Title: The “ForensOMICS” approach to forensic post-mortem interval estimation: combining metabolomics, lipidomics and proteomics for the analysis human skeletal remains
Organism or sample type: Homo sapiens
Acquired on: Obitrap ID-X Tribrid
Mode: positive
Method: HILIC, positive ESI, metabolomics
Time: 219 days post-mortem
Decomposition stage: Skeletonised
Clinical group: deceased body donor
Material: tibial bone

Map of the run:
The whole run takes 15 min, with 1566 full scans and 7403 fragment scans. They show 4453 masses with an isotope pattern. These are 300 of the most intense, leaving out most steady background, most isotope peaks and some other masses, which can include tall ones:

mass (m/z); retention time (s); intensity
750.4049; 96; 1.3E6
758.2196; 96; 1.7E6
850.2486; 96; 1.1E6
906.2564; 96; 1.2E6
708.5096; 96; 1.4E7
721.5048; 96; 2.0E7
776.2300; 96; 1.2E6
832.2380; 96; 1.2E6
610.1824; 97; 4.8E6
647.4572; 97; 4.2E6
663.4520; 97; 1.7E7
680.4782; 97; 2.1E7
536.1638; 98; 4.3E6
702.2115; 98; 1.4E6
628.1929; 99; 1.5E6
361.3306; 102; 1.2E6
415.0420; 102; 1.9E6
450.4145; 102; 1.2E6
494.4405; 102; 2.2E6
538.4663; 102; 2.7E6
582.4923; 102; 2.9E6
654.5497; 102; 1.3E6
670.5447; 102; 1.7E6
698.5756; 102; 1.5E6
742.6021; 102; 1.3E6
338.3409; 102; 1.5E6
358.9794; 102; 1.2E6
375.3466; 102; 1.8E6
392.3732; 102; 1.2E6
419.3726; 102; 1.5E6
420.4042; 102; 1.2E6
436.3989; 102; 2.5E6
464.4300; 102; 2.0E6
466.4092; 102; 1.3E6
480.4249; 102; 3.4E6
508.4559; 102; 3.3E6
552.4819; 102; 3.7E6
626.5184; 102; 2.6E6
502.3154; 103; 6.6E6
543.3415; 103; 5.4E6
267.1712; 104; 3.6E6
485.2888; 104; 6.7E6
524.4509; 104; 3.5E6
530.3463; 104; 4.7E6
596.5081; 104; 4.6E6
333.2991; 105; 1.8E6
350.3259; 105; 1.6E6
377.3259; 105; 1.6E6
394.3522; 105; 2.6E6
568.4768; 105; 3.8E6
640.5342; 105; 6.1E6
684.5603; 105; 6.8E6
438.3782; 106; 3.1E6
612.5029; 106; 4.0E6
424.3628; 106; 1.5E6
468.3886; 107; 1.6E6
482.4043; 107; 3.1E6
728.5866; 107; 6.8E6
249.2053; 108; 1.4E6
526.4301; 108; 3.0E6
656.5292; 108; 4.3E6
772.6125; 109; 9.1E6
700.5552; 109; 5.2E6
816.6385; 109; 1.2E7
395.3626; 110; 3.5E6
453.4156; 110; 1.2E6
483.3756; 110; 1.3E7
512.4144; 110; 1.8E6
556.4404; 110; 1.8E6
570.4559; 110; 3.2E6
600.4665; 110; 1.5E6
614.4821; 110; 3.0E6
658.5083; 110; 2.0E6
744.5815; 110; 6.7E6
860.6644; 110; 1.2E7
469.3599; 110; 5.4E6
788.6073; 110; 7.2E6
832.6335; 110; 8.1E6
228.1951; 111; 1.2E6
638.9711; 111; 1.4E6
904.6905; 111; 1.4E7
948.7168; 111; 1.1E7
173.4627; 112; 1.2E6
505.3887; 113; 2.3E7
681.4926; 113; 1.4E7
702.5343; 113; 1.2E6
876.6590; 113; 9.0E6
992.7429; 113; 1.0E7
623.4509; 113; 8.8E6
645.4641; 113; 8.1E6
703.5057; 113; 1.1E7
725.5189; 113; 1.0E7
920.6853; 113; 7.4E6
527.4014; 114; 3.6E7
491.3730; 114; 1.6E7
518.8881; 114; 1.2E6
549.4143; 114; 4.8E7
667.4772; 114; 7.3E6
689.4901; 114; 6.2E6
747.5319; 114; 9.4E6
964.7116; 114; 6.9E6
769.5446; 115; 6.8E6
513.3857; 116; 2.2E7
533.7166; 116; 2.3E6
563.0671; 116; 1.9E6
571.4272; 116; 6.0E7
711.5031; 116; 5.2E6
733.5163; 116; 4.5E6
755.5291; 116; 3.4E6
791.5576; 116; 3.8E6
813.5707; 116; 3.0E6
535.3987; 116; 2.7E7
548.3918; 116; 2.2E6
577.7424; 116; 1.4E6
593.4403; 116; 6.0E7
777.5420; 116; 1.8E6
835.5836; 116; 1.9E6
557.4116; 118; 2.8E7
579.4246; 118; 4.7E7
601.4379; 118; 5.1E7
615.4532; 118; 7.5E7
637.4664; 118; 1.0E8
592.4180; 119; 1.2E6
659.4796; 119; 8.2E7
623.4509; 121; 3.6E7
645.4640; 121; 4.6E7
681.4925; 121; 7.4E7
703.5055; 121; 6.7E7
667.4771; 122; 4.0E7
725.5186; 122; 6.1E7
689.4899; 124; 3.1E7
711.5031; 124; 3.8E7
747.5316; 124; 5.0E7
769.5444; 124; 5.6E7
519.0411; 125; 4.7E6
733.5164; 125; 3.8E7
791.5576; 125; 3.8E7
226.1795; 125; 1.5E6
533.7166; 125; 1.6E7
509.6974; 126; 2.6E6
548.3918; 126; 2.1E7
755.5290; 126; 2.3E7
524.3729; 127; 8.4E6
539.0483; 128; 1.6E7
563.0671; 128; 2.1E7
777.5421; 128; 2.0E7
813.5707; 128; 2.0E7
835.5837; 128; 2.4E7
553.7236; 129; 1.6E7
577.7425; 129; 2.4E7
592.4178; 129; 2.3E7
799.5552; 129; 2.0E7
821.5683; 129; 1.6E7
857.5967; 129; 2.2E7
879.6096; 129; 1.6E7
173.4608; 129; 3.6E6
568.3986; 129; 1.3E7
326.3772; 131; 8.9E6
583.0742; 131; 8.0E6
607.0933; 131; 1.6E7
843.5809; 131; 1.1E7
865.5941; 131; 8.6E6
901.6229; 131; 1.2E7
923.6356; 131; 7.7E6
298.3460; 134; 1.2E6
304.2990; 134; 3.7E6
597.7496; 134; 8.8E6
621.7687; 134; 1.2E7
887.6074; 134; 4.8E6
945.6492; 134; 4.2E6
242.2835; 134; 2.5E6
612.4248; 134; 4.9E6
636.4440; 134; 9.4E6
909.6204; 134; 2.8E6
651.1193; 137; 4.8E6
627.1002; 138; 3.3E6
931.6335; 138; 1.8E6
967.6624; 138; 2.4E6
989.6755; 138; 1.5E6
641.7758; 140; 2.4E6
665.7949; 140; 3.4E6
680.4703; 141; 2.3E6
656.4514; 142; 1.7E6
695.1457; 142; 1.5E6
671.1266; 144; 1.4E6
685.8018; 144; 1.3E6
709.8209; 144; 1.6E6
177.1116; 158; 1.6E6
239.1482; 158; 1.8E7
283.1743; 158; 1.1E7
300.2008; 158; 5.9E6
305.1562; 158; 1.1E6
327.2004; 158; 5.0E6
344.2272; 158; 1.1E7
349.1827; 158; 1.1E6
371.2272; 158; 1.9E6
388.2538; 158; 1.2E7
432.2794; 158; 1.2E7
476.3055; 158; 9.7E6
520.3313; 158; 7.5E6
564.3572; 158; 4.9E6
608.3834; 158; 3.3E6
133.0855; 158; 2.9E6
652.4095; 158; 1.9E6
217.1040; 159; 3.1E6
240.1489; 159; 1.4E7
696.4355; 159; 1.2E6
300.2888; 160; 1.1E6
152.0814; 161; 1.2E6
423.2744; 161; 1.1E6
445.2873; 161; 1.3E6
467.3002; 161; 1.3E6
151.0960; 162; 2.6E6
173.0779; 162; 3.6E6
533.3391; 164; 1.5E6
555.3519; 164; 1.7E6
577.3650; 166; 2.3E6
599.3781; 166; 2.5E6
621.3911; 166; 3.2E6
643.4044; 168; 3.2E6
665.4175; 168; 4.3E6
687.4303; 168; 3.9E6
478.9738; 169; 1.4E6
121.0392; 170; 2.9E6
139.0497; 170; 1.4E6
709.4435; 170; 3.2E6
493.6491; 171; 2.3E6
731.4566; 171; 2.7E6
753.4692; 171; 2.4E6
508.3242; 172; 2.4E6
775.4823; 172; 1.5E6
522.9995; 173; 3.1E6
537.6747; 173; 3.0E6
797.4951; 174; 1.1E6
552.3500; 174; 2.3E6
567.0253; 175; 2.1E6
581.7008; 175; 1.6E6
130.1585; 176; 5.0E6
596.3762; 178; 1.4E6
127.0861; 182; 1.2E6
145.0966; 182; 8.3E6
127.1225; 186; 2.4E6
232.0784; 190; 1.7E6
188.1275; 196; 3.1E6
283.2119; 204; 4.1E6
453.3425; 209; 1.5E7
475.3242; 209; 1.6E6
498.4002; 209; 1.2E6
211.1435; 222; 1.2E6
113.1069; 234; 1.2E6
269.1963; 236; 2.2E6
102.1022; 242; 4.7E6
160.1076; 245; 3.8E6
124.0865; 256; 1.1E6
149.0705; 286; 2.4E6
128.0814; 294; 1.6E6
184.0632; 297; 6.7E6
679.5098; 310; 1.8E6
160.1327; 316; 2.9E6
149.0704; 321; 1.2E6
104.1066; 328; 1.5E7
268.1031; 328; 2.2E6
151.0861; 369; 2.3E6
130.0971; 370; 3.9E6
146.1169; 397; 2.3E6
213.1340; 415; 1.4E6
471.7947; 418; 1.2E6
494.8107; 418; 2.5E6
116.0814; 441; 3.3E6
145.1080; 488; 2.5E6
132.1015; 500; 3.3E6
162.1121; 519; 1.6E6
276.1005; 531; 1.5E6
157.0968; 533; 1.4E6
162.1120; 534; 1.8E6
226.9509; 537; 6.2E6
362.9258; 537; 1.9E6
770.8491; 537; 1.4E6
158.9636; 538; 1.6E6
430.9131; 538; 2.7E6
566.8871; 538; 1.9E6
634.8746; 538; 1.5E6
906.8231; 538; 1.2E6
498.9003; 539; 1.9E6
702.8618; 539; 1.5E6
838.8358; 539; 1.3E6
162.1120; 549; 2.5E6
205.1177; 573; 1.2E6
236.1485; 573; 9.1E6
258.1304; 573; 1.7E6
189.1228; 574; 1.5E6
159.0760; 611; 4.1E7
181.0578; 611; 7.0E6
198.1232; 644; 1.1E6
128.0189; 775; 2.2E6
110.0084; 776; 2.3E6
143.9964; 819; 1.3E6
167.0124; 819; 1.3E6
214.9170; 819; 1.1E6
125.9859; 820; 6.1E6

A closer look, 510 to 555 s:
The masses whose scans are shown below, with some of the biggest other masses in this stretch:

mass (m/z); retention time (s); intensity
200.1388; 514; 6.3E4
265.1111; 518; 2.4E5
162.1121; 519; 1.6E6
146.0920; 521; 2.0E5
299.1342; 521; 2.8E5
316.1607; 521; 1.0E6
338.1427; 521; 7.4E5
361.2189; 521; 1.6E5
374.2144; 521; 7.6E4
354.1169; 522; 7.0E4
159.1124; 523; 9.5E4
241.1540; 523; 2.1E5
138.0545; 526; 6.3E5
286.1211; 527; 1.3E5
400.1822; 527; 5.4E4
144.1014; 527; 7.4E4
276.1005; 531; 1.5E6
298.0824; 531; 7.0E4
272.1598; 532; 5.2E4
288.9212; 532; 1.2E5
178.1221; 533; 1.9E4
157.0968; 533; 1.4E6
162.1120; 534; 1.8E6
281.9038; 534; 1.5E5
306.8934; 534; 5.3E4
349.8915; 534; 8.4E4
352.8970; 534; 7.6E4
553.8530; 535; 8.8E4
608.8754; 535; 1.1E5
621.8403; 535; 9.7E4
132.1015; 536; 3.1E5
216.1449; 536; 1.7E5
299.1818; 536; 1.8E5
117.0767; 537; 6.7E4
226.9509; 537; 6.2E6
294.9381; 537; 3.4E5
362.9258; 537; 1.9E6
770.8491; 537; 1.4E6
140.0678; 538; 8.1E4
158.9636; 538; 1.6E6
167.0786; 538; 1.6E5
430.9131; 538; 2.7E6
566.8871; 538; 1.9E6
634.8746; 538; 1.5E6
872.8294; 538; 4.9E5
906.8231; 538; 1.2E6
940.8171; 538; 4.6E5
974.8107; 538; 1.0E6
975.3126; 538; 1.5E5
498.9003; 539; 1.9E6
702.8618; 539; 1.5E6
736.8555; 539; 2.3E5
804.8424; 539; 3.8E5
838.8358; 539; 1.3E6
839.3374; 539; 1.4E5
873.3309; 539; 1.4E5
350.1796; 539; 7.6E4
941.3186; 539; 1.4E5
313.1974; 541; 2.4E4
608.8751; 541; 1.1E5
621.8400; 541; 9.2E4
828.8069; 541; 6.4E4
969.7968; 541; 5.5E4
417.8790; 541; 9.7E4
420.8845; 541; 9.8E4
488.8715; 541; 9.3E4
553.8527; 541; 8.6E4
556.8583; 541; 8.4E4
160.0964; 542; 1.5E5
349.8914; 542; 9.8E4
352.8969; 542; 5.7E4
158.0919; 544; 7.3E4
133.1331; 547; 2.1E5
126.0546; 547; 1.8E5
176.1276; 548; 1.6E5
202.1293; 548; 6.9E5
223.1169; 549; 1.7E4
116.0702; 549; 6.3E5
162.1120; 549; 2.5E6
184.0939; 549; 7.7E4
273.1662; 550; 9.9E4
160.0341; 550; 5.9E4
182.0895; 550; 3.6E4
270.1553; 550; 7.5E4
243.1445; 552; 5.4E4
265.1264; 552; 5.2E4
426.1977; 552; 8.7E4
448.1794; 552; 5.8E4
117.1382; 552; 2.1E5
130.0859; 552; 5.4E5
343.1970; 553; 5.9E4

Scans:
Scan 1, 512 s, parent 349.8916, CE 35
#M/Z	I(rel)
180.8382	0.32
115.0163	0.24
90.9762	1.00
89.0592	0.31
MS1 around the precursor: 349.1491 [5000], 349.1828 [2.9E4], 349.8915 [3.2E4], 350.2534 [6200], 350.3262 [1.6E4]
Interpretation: Likely inorganic or metal-containing ion. Estimated probability 0.65.

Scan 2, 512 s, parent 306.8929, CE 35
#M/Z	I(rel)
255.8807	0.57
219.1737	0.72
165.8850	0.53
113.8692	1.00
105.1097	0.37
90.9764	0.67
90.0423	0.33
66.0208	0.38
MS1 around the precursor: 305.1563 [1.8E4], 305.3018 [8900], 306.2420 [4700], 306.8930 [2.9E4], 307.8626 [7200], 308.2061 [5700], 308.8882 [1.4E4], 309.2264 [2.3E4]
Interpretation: Likely inorganic or metal-containing ion. Estimated probability 0.80.

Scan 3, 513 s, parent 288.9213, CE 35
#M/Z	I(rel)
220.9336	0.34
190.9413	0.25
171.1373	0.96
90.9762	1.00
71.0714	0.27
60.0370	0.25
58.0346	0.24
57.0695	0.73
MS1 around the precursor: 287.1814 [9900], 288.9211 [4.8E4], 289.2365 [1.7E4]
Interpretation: No confident formula. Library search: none.

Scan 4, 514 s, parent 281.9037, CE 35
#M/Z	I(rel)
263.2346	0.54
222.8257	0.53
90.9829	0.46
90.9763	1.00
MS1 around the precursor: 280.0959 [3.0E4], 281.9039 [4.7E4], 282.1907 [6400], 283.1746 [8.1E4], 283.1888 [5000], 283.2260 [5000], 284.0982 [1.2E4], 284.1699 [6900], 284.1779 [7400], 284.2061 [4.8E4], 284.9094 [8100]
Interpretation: Likely inorganic or metal-containing ion. Estimated probability 0.65.

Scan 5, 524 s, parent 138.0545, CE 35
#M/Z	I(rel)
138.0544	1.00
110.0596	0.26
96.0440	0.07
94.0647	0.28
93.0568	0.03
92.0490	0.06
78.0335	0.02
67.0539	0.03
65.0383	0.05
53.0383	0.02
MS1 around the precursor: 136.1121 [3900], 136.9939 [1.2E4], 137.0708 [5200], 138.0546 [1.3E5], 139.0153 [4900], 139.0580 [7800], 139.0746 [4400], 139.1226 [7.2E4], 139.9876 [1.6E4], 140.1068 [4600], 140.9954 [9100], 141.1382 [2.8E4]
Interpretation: Composition C7H8NO2+; not identified further. Estimated probability 1.00.
Peaks: 138.0544: C7H8NO2+ precursor; 110.0596: C6H8NO+; 96.0440: C5H6NO+; 94.0647: C6H8N+; 92.0490: C6H6N+; 78.0335: C5H4N+; 67.0539: C5H7+; 65.0383: C5H5+; 53.0383: C4H5+

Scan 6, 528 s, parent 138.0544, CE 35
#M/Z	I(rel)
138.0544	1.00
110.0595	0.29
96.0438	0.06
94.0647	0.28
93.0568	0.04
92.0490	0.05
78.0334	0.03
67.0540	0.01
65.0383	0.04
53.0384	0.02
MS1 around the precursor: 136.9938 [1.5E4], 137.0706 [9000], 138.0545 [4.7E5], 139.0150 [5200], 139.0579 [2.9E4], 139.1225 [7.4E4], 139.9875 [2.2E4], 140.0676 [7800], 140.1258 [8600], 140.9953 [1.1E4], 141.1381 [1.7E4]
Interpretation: Composition C7H8NO2+; not identified further. Estimated probability 1.00.
Peaks: 138.0544: C7H8NO2+ precursor; 110.0595: C6H8NO+; 96.0438: C5H6NO+; 94.0647: C6H8N+; 93.0568: C6H7N+•; 92.0490: C6H6N+; 78.0334: C5H4N+; 67.0540: C5H7+; 65.0383: C5H5+; 53.0384: C4H5+

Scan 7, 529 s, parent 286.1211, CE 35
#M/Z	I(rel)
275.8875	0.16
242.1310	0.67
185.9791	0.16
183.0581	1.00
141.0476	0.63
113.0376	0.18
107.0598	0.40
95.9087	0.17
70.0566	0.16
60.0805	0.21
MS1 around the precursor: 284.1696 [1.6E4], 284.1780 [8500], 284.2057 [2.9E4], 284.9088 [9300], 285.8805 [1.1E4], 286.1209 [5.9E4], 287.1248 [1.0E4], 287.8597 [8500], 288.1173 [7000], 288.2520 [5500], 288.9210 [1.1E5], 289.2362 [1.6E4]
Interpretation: Ion formula probably C12H20N3O3S+. Estimated probability 0.86.
Peaks: 242.1310: C11H20N3OS+; 183.0581: C8H11N2OS+; 141.0476: C6H9N2S+; 113.0376: C9H5+; 107.0598: C6H7N2+; 60.0805: C3H10N+

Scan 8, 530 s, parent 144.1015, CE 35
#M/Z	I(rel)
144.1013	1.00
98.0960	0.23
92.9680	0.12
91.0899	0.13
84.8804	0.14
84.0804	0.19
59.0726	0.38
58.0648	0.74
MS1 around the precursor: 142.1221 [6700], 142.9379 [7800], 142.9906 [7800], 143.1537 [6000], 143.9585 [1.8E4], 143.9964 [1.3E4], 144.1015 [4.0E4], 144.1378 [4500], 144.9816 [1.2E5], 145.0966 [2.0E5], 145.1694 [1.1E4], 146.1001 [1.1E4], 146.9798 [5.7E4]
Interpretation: Composition C7H14NO2+; not identified further. Estimated probability 1.00.
Peaks: 144.1013: C7H14NO2+ precursor; 98.0960: C6H12N+; 84.0804: C5H10N+; 58.0648: C3H8N+

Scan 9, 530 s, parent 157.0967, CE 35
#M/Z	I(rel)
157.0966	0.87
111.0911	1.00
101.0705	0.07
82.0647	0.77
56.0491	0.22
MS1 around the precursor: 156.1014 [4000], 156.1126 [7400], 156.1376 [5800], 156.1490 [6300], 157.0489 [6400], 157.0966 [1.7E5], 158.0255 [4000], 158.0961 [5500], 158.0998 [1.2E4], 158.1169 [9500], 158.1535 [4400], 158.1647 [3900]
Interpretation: Likely formula C7H12N2O2 ([M+H]+, ion C7H13N2O2+). Estimated probability 0.99.
Possible structures for C7H12N2O2 [M+H]+ (probability): 2-ethyl-1,4,5,6-tetrahydropyrimidine-6-carboxylic acid, CCC1=NCCC(C(=O)O)N1 (0.15); 3,8-diazabicyclo[3.2.1]octane-2-carboxylic acid, O=C(O)C1NCC2CCC1N2 (0.05); other (0.80)
Peaks: 157.0966: C7H13N2O2+ precursor; 111.0911: C6H11N2+; 101.0705: C4H9N2O+; 82.0647: C5H8N+; 56.0491: C3H6N+

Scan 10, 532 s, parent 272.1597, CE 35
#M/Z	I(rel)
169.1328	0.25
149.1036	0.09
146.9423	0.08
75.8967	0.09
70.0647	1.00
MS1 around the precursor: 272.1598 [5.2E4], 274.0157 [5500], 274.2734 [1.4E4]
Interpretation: Composition C12H22N3O4+; not identified further. Estimated probability 0.93. Class: Carboxylic acids and derivatives.
Possible structures for C12H21N3O4 [M+H]+ (probability): Pro-Val-Gly, CC(C)C(NC(=O)C1CCCN1)C(=O)NCC(=O)O (0.37); Val-Pro-Gly, CC(C)C(N)C(=O)N1CCCC1C(=O)NCC(=O)O (0.12); other (0.51)
Peaks: 169.1328: C9H17N2O+; 70.0647: C4H8N+

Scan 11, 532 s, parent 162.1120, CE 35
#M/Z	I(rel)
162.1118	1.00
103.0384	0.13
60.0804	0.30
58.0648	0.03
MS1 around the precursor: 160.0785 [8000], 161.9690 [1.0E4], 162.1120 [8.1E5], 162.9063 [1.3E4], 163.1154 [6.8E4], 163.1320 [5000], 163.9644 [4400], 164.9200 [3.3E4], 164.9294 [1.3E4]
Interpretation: Composition C7H16NO3+; not identified further. Estimated probability 1.00.
Peaks: 162.1118: C7H16NO3+ precursor; 103.0384: C4H7O3+; 60.0804: C3H10N+; 58.0648: C3H8N+

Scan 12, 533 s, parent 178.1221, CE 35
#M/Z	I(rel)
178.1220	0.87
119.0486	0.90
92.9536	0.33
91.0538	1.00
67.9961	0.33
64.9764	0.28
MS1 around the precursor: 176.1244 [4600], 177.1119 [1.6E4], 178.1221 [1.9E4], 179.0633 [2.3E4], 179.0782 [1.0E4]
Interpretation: Composition C11H16NO+; not identified further. Estimated probability 1.00.
Peaks: 178.1220: C11H16NO+ precursor; 119.0486: C8H7O+; 91.0538: C7H7+

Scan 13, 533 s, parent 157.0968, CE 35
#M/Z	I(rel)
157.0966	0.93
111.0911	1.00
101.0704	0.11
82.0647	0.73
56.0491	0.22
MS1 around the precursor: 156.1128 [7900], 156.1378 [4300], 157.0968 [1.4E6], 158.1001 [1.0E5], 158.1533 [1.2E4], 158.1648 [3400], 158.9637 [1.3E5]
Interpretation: Composition C7H13N2O2+; not identified further. Possibly formed in the source. Estimated probability 1.00.
Peaks: 157.0966: C7H13N2O2+ precursor; 111.0911: C6H11N2+; 101.0704: C4H9N2O+; 82.0647: C5H8N+; 56.0491: C3H6N+

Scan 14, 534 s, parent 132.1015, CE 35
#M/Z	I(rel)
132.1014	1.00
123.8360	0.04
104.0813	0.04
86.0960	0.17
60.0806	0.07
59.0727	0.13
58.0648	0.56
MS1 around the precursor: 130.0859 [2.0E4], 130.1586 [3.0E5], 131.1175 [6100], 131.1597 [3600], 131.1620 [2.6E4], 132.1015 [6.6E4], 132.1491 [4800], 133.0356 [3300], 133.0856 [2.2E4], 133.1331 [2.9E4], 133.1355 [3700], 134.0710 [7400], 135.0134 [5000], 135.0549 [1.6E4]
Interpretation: Composition C6H14NO2+; not identified further. Estimated probability 1.00.
Possible structures for C6H13NO2 [M+H]+ (probability): Alanine betaine, CC(C(=O)[O-])[N+](C)(C)C (0.27); other (0.73)
Peaks: 132.1014: C6H14NO2+ precursor; 86.0960: C5H12N+; 60.0806: C3H10N+; 58.0648: C3H8N+

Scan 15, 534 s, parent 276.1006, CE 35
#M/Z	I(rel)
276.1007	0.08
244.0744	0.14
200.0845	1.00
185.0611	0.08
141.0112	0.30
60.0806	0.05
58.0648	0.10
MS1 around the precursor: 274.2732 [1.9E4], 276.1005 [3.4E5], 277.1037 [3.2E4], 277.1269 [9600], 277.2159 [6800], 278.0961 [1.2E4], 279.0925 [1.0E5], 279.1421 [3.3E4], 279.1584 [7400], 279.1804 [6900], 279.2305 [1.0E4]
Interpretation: Best formula C10H17N3O4S as [M+H]+; not identified further.
Peaks: 276.1007: C10H18N3O4S+ precursor; 244.0744: C9H14N3O3S+; 200.0845: C8H14N3OS+; 141.0112: C5H5N2OS+; 60.0806: C3H10N+; 58.0648: C3H8N+

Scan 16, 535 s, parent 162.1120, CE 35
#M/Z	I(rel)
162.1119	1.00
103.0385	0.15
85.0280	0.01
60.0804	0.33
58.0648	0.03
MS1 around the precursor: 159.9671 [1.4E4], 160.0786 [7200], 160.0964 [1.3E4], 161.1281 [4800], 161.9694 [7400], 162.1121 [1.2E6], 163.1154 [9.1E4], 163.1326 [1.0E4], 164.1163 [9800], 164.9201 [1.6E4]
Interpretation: Composition C7H16NO3+; not identified further. Estimated probability 1.00.
Peaks: 162.1119: C7H16NO3+ precursor; 103.0385: C4H7O3+; 85.0280: C4H5O2+; 60.0804: C3H10N+; 58.0648: C3H8N+

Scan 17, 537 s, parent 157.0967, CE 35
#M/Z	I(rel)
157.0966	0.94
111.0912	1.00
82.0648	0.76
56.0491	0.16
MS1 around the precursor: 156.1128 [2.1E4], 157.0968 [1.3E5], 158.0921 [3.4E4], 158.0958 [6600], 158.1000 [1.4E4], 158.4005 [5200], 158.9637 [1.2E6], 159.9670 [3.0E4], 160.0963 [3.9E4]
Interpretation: Composition C7H13N2O2+; not identified further. Possibly formed in the source. Estimated probability 1.00.
Peaks: 157.0966: C7H13N2O2+ precursor; 111.0912: C6H11N2+; 82.0648: C5H8N+; 56.0491: C3H6N+

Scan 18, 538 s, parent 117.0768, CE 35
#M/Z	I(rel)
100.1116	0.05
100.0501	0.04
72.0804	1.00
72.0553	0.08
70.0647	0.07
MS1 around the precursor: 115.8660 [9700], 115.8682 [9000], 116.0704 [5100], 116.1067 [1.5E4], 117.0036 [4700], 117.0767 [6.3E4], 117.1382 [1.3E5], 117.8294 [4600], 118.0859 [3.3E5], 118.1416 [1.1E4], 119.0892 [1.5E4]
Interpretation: No confident formula. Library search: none. The spectrum may be mixed.

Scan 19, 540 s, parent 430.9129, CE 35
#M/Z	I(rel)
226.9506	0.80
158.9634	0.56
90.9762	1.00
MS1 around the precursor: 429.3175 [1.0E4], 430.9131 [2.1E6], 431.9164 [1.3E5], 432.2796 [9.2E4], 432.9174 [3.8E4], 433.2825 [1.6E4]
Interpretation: Likely salt cluster ion. Estimated probability 0.84.

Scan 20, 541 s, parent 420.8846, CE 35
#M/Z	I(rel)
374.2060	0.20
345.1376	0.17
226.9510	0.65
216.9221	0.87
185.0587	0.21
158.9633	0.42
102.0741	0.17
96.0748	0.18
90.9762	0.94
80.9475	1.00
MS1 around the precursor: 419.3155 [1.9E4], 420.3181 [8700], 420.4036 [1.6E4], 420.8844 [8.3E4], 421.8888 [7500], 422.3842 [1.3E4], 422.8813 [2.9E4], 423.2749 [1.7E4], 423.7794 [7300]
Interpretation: Likely inorganic or metal-containing ion. Estimated probability 0.80.

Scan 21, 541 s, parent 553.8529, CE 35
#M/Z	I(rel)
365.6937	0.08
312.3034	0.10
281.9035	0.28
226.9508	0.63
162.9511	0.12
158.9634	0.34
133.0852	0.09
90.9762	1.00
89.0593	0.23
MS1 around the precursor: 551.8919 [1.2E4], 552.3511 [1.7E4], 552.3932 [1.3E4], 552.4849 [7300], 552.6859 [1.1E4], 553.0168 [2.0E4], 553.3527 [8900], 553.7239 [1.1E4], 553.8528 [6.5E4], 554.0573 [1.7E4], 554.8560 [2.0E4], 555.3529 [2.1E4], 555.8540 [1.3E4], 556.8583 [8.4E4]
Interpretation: Likely inorganic or metal-containing ion. Estimated probability 0.80.

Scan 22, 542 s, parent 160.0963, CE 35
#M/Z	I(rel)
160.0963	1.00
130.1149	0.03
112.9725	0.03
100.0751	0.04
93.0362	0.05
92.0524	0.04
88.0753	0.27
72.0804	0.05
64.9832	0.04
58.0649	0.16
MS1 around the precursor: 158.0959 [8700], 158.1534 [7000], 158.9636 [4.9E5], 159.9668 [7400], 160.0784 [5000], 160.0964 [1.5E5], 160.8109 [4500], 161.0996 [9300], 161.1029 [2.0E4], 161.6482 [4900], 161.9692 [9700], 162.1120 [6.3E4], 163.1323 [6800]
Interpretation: Likely formula C7H13NO3 ([M+H]+, ion C7H14NO3+). Estimated probability 0.74.
Possible structures for C7H13NO3 [M+H]+ (probability): Betonicine, C[N+]1(C)CC(O)CC1C(=O)[O-] (0.12); 3,7,9-trioxabicyclo[3.3.1]nonan-1-ylmethanamine, NCC12COCC(COC1)O2 (0.05); other (0.83)
Peaks: 160.0963: C7H14NO3+ precursor; 100.0751: C5H10NO+; 88.0753: C4H10NO+; 72.0804: C4H10N+; 58.0649: C3H8N+

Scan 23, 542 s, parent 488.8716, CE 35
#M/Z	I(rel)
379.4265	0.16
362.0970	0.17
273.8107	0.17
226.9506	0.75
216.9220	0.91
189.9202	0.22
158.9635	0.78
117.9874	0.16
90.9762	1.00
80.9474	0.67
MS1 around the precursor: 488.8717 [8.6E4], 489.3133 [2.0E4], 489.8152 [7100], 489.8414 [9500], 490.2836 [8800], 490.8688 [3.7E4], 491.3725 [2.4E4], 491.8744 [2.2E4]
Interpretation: Likely inorganic or metal-containing ion. Estimated probability 0.80.

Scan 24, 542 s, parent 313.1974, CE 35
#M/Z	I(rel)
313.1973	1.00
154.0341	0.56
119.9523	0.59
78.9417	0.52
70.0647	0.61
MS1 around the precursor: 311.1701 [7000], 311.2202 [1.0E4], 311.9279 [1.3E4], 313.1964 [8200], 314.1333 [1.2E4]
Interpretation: Composition C13H25N6O3+; not identified further. A better scan would help confirm this. Some main peaks are unassigned, so the spectrum may be mixed.

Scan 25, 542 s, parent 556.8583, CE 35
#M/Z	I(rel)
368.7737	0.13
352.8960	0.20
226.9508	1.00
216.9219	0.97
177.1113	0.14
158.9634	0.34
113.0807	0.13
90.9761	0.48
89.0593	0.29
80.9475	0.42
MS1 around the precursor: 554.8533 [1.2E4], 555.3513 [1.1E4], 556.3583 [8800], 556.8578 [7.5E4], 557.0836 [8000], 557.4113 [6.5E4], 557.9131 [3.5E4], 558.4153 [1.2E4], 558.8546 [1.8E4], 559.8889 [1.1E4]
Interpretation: Likely inorganic or metal-containing ion. Estimated probability 0.80. The spectrum may be mixed.

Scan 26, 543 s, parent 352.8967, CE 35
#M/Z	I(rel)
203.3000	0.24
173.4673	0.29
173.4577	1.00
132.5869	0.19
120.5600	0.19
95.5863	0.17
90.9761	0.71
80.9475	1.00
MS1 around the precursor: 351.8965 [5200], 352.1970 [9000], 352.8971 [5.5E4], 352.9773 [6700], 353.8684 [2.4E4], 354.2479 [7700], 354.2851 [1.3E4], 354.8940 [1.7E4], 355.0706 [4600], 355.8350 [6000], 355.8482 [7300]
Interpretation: Likely inorganic or metal-containing ion. A better scan would help confirm this. Estimated probability 0.78.

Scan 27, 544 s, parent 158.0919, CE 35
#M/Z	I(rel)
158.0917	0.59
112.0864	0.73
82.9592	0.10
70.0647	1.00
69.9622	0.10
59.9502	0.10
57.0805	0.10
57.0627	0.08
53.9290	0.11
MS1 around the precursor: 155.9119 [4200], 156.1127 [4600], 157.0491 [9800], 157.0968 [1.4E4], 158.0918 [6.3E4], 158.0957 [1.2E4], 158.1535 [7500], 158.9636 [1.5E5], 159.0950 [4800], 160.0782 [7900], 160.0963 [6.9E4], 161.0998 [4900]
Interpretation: Composition C6H12N3O2+; not identified further. Estimated probability 0.95.
Possible structures for C6H11N3O2 [M+H]+ (probability): 4,6-dimethyl-1,2,5-triazepane-3,7-dione, CC1NC(C)C(O)=NN=C1O (0.14); other (0.86)
Peaks: 158.0917: C6H12N3O2+ precursor; 112.0864: C5H10N3+; 70.0647: C4H8N+

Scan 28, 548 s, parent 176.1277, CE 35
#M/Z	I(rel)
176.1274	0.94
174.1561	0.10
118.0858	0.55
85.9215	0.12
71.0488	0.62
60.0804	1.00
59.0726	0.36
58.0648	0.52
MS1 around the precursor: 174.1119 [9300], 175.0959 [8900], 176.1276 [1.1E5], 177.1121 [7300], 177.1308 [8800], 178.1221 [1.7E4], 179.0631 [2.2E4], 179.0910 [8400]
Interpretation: Composition C8H18NO3+; not identified further. Estimated probability 1.00.
Peaks: 176.1274: C8H18NO3+ precursor; 118.0858: C5H12NO2+; 71.0488: C4H7O+; 60.0804: C3H10N+; 58.0648: C3H8N+

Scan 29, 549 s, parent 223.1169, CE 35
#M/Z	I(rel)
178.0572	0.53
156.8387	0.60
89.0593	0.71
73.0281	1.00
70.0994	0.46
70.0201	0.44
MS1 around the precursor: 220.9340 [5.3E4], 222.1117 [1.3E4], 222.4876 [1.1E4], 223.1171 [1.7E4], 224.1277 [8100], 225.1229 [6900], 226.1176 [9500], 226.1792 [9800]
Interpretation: Ion formula probably C9H19O6+. Some main peaks are unassigned, so the spectrum may be mixed.

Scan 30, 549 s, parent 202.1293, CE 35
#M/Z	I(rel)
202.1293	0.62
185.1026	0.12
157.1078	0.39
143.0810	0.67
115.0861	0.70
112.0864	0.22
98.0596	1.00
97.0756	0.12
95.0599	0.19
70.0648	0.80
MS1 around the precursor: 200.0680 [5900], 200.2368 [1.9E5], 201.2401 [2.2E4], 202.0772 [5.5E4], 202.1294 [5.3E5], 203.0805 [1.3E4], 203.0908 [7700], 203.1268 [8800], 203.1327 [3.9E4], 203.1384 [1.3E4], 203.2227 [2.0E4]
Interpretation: Likely formula C7H15N5O2 ([M+H]+, ion C7H16N5O2+). Estimated probability 0.99.
Possible structures for C7H15N5O2 [M+H]+ (probability): NC(N)=NCCCC(N)C(=O)NC=O (in silico) (0.08); 5-(diaminomethylideneamino)-2-formamidopentanamide, NC(=O)C(CCCN=C(N)N)NC=O (in silico) (0.07); 2-(diaminomethylideneamino)-5-formamidopentanamide, NC(=O)C(CCCNC=O)N=C(N)N (0.03); other (0.82)
Peaks: 202.1293: C7H16N5O2+ precursor; 185.1026: C7H13N4O2+; 157.1078: C6H13N4O+; 143.0810: C6H11N2O2+; 115.0861: C5H11N2O+; 112.0864: C5H10N3+; 98.0596: C5H8NO+; 97.0756: C5H9N2+; 95.0599: C5H7N2+; 70.0648: C4H8N+

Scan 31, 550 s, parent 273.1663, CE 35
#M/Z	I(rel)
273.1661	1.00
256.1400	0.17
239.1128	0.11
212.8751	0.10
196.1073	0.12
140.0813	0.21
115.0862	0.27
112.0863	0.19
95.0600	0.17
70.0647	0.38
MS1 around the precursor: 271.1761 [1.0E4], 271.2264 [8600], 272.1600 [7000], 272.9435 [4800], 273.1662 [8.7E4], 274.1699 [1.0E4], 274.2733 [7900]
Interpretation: Likely formula C10H20N6O3 ([M+H]+, ion C10H21N6O3+). Estimated probability 0.96.
Peaks: 273.1661: C10H21N6O3+ precursor; 256.1400: C10H18N5O3+; 196.1073: C9H14N3O2+; 140.0813: C6H10N3O+; 115.0862: C5H11N2O+; 112.0863: C5H10N3+; 95.0600: C5H7N2+; 70.0647: C4H8N+

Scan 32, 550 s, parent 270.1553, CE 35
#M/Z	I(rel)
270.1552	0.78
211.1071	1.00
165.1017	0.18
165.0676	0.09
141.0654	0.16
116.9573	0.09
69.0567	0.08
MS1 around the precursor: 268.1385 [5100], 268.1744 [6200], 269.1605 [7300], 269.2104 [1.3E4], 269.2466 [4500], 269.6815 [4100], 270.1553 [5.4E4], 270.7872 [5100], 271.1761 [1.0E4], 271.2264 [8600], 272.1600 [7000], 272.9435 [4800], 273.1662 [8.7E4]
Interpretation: Likely formula C11H19N5O3 ([M+H]+, ion C11H20N5O3+). Estimated probability 0.92.
Possible structures for C11H19N5O3 [M+H]+ (probability): N=C(N)NCCCC1NC(=O)C2CC(O)CN2C1=O (in silico) (0.15); NC(N)=NCCCC1NC2CCC(C(=O)O)N2C1=O (in silico) (0.03); other (0.82)
Peaks: 270.1552: C11H20N5O3+ precursor; 211.1071: C10H15N2O3+; 165.1017: C9H13N2O+; 141.0654: C6H9N2O2+

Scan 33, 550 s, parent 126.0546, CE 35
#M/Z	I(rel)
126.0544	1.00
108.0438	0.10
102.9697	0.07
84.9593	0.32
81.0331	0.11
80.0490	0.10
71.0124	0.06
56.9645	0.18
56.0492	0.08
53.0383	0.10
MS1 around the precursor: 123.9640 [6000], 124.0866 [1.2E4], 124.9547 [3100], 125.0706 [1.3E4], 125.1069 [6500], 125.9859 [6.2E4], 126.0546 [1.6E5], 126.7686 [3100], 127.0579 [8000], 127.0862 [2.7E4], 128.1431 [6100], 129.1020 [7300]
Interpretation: Likely formula C6H7NO2 ([M+H]+, ion C6H8NO2+). Estimated probability 0.80.
Possible structures for C6H7NO2 [M+H]+ (probability): 7-methyl-4H-1,4-oxazepin-5-one, CC1=CC(=O)NC=CO1 (0.09); 2-methyl-4H-1,4-oxazepin-5-one, CC1=CNC(=O)C=CO1 (0.06); Cc1occc(=O)c1N (in silico) (0.04); 2-methyl-1,4-oxazepin-6-ol, CC1=CN=CC(O)=CO1 (0.03); Cc1c(N)occc1=O (in silico) (0.03); other (0.75)
Peaks: 126.0544: C6H8NO2+ precursor; 108.0438: C6H6NO+; 81.0331: C5H5O+; 80.0490: C5H6N+; 71.0124: C3H3O2+; 56.0492: C3H6N+; 53.0383: C4H5+

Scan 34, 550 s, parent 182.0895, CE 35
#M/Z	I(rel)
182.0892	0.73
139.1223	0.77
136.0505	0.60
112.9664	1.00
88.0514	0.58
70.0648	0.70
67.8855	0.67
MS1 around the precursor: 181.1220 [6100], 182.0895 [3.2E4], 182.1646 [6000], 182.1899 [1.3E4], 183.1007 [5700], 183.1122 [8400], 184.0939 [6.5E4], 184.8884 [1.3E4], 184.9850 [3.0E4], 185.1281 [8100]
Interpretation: Composition C6H13N3NaO2+; not identified further. Another ion of the same compound would help confirm this.

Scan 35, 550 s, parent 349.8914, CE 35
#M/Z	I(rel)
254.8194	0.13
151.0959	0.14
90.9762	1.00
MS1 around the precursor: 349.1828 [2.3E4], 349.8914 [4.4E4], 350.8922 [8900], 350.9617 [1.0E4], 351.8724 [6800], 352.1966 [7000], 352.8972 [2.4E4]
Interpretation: Likely inorganic or metal-containing ion. A better scan would help confirm this. Estimated probability 0.78.

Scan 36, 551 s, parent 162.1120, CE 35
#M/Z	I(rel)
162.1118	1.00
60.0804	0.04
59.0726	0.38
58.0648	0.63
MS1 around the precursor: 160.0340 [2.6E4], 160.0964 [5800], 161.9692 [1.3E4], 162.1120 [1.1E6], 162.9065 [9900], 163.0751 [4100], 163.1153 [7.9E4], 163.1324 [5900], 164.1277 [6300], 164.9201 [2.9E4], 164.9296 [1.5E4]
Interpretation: Composition C7H16NO3+; not identified further. Estimated probability 1.00.
Peaks: 162.1118: C7H16NO3+ precursor; 60.0804: C3H10N+; 58.0648: C3H8N+

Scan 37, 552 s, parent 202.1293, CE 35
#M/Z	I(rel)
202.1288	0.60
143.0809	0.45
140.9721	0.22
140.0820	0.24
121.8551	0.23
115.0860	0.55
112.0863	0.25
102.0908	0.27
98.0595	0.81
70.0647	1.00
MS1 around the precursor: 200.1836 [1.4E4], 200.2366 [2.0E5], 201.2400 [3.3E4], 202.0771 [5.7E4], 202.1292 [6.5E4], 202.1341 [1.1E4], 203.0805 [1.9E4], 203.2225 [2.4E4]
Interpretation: Likely formula C7H15N5O2 ([M+H]+, ion C7H16N5O2+). Estimated probability 0.72. The spectrum may be mixed.
Possible structures for C7H15N5O2 [M+H]+ (probability): NC(N)=NCCCC(N)C(=O)NC=O (in silico) (0.15); 5-(diaminomethylideneamino)-2-formamidopentanamide, NC(=O)C(CCCN=C(N)N)NC=O (in silico) (0.05); other (0.80)
Peaks: 202.1288: C7H16N5O2+ precursor; 143.0809: C6H11N2O2+; 140.0820: C6H10N3O+; 115.0860: C5H11N2O+; 112.0863: C5H10N3+; 102.0908: C5H12NO+; 98.0595: C5H8NO+; 70.0647: C4H8N+

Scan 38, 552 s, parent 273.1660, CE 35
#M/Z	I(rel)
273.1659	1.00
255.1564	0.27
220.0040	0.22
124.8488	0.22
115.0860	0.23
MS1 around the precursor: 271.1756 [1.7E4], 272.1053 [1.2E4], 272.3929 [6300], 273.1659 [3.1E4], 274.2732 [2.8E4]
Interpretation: Composition C10H21N6O3+; not identified further. A better scan would help confirm this.

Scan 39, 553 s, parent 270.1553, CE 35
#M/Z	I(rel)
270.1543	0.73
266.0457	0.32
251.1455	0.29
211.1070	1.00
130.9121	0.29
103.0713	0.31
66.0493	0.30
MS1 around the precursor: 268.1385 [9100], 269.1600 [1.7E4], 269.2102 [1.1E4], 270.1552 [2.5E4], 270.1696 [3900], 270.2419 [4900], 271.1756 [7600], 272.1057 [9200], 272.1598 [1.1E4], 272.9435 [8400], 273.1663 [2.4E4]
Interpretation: Composition C11H20N5O3+; not identified further. A better scan would help confirm this.

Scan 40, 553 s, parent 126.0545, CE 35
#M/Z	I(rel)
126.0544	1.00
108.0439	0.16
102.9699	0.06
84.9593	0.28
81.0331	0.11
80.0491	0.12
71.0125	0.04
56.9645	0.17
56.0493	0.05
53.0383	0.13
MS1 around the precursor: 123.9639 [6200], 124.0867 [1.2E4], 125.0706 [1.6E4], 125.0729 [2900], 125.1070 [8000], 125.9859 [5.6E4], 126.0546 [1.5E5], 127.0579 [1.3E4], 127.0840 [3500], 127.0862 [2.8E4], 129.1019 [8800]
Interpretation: Likely formula C6H7NO2 ([M+H]+, ion C6H8NO2+). Estimated probability 0.79.
Possible structures for C6H7NO2 [M+H]+ (probability): 7-methyl-4H-1,4-oxazepin-5-one, CC1=CC(=O)NC=CO1 (0.09); 2-methyl-4H-1,4-oxazepin-5-one, CC1=CNC(=O)C=CO1 (0.06); Cc1occc(=O)c1N (in silico) (0.04); 2-methyl-1,4-oxazepin-6-ol, CC1=CN=CC(O)=CO1 (0.03); Cc1c(N)occc1=O (in silico) (0.03); other (0.75)
Peaks: 126.0544: C6H8NO2+ precursor; 108.0439: C6H6NO+; 81.0331: C5H5O+; 80.0491: C5H6N+; 71.0125: C3H3O2+; 56.0493: C3H6N+; 53.0383: C4H5+

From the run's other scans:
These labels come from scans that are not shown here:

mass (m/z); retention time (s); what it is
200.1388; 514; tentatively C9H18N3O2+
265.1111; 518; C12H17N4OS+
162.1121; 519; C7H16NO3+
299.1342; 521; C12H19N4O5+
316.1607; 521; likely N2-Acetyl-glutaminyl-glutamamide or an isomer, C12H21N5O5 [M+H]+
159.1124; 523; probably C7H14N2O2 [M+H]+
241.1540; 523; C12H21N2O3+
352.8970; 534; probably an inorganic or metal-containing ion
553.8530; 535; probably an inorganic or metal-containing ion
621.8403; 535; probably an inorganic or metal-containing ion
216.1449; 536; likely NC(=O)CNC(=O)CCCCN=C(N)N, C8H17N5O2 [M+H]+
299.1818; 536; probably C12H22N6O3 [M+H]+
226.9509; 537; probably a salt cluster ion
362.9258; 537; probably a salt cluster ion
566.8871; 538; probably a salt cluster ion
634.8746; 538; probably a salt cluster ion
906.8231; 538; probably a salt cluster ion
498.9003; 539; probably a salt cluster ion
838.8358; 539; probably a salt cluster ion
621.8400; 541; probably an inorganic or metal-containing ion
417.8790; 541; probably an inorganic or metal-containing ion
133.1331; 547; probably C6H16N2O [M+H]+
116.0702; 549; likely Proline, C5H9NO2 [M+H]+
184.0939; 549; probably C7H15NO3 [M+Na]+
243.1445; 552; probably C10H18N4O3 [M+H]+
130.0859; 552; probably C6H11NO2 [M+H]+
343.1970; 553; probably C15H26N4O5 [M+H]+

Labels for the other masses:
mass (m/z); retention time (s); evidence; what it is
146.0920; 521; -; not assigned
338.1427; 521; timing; probably [M+Na]+ of the molecule that gives 316.1607 (likely N2-Acetyl-glutaminyl-glutamamide or an isomer)
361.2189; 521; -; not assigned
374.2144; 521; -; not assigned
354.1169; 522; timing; probably [M+K]+ of the molecule that gives 316.1607 (likely N2-Acetyl-glutaminyl-glutamamide or an isomer)
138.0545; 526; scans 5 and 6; C7H8NO2+
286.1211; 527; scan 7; tentatively C12H20N3O3S+
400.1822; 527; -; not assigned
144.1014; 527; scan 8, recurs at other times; C7H14NO2+ (perhaps background, or a peak's tail)
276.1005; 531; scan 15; probably C10H17N3O4S [M+H]+
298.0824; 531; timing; probably [M+Na]+ of the molecule that gives 276.1005 (C10H17N3O4S)
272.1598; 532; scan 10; C12H22N3O4+
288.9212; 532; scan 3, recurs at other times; not assigned (perhaps background, or a peak's tail)
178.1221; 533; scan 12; C11H16NO+
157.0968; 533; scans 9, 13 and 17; probably C7H12N2O2 [M+H]+
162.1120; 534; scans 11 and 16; C7H16NO3+
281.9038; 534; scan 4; probably an inorganic or metal-containing ion
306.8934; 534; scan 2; probably an inorganic or metal-containing ion
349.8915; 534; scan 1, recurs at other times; probably an inorganic or metal-containing ion (perhaps background, or a peak's tail)
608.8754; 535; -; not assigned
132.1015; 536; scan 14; C6H14NO2+
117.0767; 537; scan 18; not assigned
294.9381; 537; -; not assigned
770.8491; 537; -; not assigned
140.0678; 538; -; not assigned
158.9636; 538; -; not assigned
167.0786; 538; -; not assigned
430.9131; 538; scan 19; probably a salt cluster ion
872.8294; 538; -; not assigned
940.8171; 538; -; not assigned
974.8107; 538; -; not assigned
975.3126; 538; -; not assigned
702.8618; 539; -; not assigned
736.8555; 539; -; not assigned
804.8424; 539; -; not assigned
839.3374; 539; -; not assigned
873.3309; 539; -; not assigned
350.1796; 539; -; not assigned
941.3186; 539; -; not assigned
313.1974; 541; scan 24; probably C13H25N6O3+ (the spectrum may be mixed)
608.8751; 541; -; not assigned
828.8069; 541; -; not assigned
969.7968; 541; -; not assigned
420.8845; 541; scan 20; probably an inorganic or metal-containing ion
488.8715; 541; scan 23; probably an inorganic or metal-containing ion
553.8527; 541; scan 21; probably an inorganic or metal-containing ion
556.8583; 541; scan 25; probably an inorganic or metal-containing ion
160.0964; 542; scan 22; probably C7H13NO3 [M+H]+
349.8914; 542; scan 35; probably an inorganic or metal-containing ion
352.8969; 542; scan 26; probably an inorganic or metal-containing ion
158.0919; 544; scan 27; C6H12N3O2+
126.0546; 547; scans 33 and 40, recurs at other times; probably C6H7NO2 [M+H]+ (perhaps background, or a peak's tail)
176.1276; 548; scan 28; C8H18NO3+
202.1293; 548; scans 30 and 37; probably C7H15N5O2 [M+H]+
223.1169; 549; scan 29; tentatively C9H19O6+ (the spectrum may be mixed)
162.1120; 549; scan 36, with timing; probably [M+H]+ of the molecule that gives 184.0939 (C7H15NO3)
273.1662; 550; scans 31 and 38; probably C10H20N6O3 [M+H]+
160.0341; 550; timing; probably [M+2Na-H]+ of the molecule that gives 116.0702 (likely Proline)
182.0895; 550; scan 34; probably C6H13N3NaO2+
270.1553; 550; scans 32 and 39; probably C11H19N5O3 [M+H]+
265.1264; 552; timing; probably [M+Na]+ of the molecule that gives 243.1445 (C10H18N4O3)
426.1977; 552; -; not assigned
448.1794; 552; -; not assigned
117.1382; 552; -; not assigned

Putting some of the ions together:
- At 521 s, 3 masses probably come from one molecule, likely N2-Acetyl-glutaminyl-glutamamide or an isomer (C12H21N5O5): 316.1607 [M+H]+, 338.1427 [M+Na]+ and 354.1169 [M+K]+.
- At 531 s, 2 masses probably come from one molecule, C10H17N3O4S: 276.1005 [M+H]+ and 298.0824 [M+Na]+.
- At 549 s, 2 masses probably come from one molecule, likely Proline (C5H9NO2): 116.0702 [M+H]+ and 160.0341 [M+2Na-H]+.
- At 549 s, 2 masses probably come from one molecule, C7H15NO3: 184.0939 [M+Na]+ and 162.1120 [M+H]+.
- At 552 s, 2 masses probably come from one molecule, C10H18N4O3: 243.1445 [M+H]+ and 265.1264 [M+Na]+.